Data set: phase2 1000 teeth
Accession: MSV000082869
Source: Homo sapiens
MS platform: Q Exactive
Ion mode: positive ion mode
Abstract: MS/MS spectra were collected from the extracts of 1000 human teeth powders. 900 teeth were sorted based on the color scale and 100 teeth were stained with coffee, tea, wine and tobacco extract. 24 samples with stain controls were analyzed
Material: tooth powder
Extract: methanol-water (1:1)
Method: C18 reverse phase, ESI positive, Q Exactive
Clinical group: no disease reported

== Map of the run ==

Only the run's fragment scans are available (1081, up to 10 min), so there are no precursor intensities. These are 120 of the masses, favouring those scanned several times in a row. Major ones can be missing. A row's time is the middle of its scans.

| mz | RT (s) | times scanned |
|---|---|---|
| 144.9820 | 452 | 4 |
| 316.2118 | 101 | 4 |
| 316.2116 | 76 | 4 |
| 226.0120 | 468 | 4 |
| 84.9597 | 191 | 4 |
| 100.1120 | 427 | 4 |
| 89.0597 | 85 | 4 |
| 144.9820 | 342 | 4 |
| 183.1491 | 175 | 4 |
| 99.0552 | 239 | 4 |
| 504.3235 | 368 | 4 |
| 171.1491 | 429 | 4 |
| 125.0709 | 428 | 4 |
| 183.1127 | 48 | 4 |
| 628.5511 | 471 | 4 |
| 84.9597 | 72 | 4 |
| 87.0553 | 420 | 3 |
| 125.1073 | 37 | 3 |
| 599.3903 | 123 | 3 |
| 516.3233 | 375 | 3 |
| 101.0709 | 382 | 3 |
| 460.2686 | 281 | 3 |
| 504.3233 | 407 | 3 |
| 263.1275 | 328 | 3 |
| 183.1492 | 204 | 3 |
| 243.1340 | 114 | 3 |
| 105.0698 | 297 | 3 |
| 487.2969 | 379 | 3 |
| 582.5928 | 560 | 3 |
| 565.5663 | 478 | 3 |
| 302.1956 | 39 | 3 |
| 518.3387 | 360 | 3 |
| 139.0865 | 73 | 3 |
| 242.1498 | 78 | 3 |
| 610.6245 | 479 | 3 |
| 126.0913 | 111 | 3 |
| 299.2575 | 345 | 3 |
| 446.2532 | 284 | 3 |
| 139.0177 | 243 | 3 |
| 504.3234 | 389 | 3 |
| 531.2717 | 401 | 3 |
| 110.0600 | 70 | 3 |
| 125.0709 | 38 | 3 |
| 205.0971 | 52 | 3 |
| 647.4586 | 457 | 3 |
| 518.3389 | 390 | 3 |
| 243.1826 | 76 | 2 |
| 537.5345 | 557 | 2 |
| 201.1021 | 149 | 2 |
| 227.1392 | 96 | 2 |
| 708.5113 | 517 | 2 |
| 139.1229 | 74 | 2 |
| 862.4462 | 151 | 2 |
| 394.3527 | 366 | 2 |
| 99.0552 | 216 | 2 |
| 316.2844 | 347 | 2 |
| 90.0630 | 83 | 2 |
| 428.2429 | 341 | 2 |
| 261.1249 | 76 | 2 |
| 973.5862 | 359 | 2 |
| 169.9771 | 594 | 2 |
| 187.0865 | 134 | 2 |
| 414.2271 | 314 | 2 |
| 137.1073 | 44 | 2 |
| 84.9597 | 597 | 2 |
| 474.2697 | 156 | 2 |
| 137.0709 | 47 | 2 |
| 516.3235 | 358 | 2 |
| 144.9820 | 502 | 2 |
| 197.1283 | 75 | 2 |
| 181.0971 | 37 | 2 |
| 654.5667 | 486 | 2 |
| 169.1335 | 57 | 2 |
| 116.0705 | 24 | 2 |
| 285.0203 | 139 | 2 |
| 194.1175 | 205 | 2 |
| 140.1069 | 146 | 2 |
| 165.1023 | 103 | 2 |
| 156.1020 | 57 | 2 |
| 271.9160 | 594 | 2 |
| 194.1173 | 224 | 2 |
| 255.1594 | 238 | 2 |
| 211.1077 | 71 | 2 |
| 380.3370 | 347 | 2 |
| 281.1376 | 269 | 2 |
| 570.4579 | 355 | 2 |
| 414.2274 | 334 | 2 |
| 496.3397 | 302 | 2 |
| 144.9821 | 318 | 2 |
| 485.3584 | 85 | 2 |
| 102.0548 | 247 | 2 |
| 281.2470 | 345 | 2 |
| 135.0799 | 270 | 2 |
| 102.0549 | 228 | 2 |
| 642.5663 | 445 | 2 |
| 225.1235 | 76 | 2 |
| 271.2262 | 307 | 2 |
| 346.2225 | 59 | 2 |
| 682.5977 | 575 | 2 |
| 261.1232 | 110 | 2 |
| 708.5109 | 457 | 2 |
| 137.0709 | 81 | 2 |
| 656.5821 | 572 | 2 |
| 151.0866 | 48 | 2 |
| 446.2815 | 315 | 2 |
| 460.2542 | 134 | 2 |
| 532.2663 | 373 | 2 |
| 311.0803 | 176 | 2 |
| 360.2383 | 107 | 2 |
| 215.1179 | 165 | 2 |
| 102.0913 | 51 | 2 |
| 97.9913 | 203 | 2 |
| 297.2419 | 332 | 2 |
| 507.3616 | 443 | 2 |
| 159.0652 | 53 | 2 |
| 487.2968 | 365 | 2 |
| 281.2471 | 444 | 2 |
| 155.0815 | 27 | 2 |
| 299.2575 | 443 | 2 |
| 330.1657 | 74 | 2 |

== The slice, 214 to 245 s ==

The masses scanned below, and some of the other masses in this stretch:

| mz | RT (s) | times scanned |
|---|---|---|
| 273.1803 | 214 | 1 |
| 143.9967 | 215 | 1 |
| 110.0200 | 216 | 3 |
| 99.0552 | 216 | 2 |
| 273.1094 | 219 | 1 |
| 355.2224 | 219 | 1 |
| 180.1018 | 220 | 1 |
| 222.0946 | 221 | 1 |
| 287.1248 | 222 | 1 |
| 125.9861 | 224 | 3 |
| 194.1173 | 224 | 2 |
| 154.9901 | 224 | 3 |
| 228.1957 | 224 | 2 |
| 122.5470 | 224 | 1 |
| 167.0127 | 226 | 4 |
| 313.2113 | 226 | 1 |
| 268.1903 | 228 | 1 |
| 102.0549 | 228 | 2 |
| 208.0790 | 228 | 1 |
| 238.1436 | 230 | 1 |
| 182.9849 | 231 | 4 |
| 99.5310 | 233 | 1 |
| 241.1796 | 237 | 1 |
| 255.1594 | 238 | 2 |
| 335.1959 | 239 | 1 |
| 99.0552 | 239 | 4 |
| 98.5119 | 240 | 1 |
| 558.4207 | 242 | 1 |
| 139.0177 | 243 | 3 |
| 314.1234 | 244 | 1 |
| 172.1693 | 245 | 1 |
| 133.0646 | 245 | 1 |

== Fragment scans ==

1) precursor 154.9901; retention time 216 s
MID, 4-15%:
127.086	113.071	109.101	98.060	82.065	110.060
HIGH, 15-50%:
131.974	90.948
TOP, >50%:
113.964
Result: Reads as inorganic or metal-containing ion. Confidence 0.80.

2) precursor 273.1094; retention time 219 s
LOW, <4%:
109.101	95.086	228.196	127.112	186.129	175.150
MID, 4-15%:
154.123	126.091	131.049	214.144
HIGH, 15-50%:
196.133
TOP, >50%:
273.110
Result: Best ion formula, uncertain: C14H18NaO4+. This scan alone may not settle the call.

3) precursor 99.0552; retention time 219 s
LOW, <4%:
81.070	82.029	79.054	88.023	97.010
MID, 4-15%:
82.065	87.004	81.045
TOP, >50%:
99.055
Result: Likely formula C4H6N2O ([M+H]+, ion C4H7N2O+).

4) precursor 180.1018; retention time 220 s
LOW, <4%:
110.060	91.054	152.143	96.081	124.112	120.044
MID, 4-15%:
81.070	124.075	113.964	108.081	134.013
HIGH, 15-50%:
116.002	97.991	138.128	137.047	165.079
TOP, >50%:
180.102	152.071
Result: Likely formula C10H13NO2 ([M+H]+, ion C10H14NO2+). This scan alone may not settle the call. Confidence 0.79.
Peaks:
180.102 C10H14NO2+ (precursor)
165.079 C9H11NO2+•
152.071 C8H10NO2+ (loss of C2H4)
137.047 C7H7NO2+•
124.112 C8H14N+ (loss of C2O2)
124.075 C7H10NO+ (loss of C3H4O)
120.044 C7H6NO+ (loss of C3H8O)
110.060 C6H8NO+ (loss of C4H6O)
108.081 C7H10N+ (loss of C3H4O2)
96.081 C6H10N+ (loss of C4H4O2)
91.054 C7H7+ (loss of C3H7NO2)
81.070 C6H9+ (loss of C4H5NO2)
Ranked candidates for C10H13NO2 [M+H]+:
0.12 ethyl 4-(methylamino)benzoate, CCOC(=O)c1ccc(NC)cc1
0.88 not listed

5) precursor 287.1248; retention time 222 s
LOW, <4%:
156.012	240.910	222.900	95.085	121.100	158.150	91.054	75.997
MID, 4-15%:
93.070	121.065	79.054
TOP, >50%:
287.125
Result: Best ion formula, uncertain: C15H20NaO4+. This scan alone may not settle the call. Confidence 0.78.
Peaks:
287.125 C15H20NaO4+ (precursor)
121.100 C9H13+
121.065 C8H9O+
95.085 C7H11+
93.070 C7H9+
91.054 C7H7+
79.054 C6H7+

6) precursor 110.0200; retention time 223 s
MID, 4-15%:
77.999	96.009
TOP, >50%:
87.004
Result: Reads as inorganic or metal-containing ion. This scan alone may not settle the call. Confidence 0.90.

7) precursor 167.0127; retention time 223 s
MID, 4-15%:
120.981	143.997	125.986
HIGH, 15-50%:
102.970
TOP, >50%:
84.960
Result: Reads as inorganic or metal-containing ion. Confidence 0.80.

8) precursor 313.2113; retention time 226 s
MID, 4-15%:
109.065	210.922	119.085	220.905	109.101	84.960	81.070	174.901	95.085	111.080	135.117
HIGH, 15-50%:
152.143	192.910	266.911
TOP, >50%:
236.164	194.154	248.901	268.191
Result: Best ion formula, uncertain: C16H29N2O4+. This scan alone may not settle the call. Confidence 0.78.
Peaks:
268.191 C15H26NO3+ (loss of CH3NO)
236.164 C14H22NO2+ (loss of C2H7NO2)
194.154 C12H20NO+
152.143 C10H18N+
135.117 C10H15+
119.085 C9H11+
111.080 C7H11O+
109.101 C8H13+
109.065 C7H9O+
95.085 C7H11+
81.070 C6H9+

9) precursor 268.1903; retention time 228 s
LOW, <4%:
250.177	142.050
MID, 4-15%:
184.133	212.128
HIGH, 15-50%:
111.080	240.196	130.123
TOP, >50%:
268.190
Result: Best ion formula, uncertain: C15H26NO3+. This scan alone may not settle the call. Confidence 0.73.
Peaks:
268.190 C15H26NO3+ (precursor)
240.196 C14H26NO2+ (loss of CO)
212.128 C11H18NO3+ (loss of C4H8)
184.133 C10H18NO2+ (loss of C5H8O)
142.050 C6H8NO3+
130.123 C7H16NO+
111.080 C7H11O+

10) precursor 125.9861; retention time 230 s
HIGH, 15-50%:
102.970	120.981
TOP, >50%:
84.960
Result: Likely calcium adduct ion: CaC3H4NO2+. Confidence 0.65.

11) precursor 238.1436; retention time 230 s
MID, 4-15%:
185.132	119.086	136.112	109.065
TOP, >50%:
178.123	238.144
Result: Likely formula C13H19NO3 ([M+H]+, ion C13H20NO3+). Confidence 0.85.
Peaks:
238.144 C13H20NO3+ (precursor)
178.123 C11H16NO+ (loss of C2H4O2)
136.112 C9H14N+
119.086 C9H11+
109.065 C7H9O+

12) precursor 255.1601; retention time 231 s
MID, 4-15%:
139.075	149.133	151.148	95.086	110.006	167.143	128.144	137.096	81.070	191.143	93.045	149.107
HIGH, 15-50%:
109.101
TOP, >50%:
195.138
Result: Small ions: 151.148 C11H19+, 149.133 C11H17+, 109.101 C8H13+, 95.086 C7H11+. Formula candidates: C14H23O4+ 0.22.

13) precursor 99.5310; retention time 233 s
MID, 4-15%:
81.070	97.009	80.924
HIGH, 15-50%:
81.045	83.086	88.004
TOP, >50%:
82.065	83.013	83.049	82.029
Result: No annotation.

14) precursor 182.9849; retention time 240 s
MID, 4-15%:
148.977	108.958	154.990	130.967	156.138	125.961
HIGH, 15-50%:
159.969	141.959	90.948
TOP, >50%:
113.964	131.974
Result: Reads as inorganic or metal-containing ion. Confidence 0.80.

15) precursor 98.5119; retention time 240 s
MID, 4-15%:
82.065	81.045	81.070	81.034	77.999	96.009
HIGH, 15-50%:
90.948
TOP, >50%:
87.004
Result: Unassigned.

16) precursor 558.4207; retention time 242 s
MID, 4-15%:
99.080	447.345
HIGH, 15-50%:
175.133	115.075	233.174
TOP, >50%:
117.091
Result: [M+NH4]+ of C27H56O10; best candidate, uncertain: PPG (9), CC(O)COC(C)COC(C)COC(C)COC(C)COC(C)COC(C)COC(C)COC(C)CO. Confidence 0.67. Likely class: Organooxygen compounds.
Peaks:
233.174 C12H25O4+
175.133 C9H19O3+
117.091 C6H13O2+
115.075 C6H11O2+
99.080 C6H11O+
Ranked candidates for C27H56O10 [M+NH4]+:
0.67 PPG (9), CC(O)COC(C)COC(C)COC(C)COC(C)COC(C)COC(C)COC(C)COC(C)CO
0.33 not listed

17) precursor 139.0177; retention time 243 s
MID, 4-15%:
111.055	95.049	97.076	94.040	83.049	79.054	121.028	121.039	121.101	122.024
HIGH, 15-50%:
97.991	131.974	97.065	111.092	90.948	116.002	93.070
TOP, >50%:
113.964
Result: Reads as inorganic or metal-containing ion. This scan alone may not settle the call. Confidence 0.78.

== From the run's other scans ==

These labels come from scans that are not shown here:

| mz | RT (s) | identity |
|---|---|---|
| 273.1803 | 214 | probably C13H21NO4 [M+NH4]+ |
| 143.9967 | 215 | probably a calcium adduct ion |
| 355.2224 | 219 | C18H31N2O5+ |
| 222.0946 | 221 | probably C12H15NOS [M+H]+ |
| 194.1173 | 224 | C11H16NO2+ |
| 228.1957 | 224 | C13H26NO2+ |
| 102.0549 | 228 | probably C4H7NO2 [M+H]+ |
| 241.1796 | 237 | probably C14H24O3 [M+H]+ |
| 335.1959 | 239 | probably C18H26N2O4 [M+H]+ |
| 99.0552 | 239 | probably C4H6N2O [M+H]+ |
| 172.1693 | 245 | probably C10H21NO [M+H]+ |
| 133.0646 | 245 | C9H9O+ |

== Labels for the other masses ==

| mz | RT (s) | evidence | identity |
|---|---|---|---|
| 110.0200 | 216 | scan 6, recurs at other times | probably an inorganic or metal-containing ion (perhaps background, or a peak's tail) |
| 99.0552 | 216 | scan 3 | probably C4H6N2O [M+H]+ |
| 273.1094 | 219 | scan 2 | tentatively C14H18NaO4+ |
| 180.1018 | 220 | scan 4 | probably C10H13NO2 [M+H]+ |
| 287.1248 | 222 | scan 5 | tentatively C15H20NaO4+ |
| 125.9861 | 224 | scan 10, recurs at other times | probably a calcium adduct ion (perhaps background, or a peak's tail) |
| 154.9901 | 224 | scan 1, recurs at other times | probably an inorganic or metal-containing ion (perhaps background, or a peak's tail) |
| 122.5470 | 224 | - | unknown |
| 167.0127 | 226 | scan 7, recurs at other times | probably an inorganic or metal-containing ion (perhaps background, or a peak's tail) |
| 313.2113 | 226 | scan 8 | tentatively C16H29N2O4+ |
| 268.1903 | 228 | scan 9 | tentatively C15H26NO3+ |
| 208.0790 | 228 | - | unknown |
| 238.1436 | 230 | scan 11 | probably C13H19NO3 [M+H]+ |
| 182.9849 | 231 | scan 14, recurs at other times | probably an inorganic or metal-containing ion (perhaps background, or a peak's tail) |
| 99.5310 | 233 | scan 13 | unknown |
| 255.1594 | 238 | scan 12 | unknown |
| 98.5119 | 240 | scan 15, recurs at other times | unknown (perhaps background, or a peak's tail) |
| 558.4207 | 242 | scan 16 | tentatively PPG (9), C27H56O10 [M+NH4]+, usually a lab contaminant |
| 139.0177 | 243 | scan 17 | probably an inorganic or metal-containing ion |
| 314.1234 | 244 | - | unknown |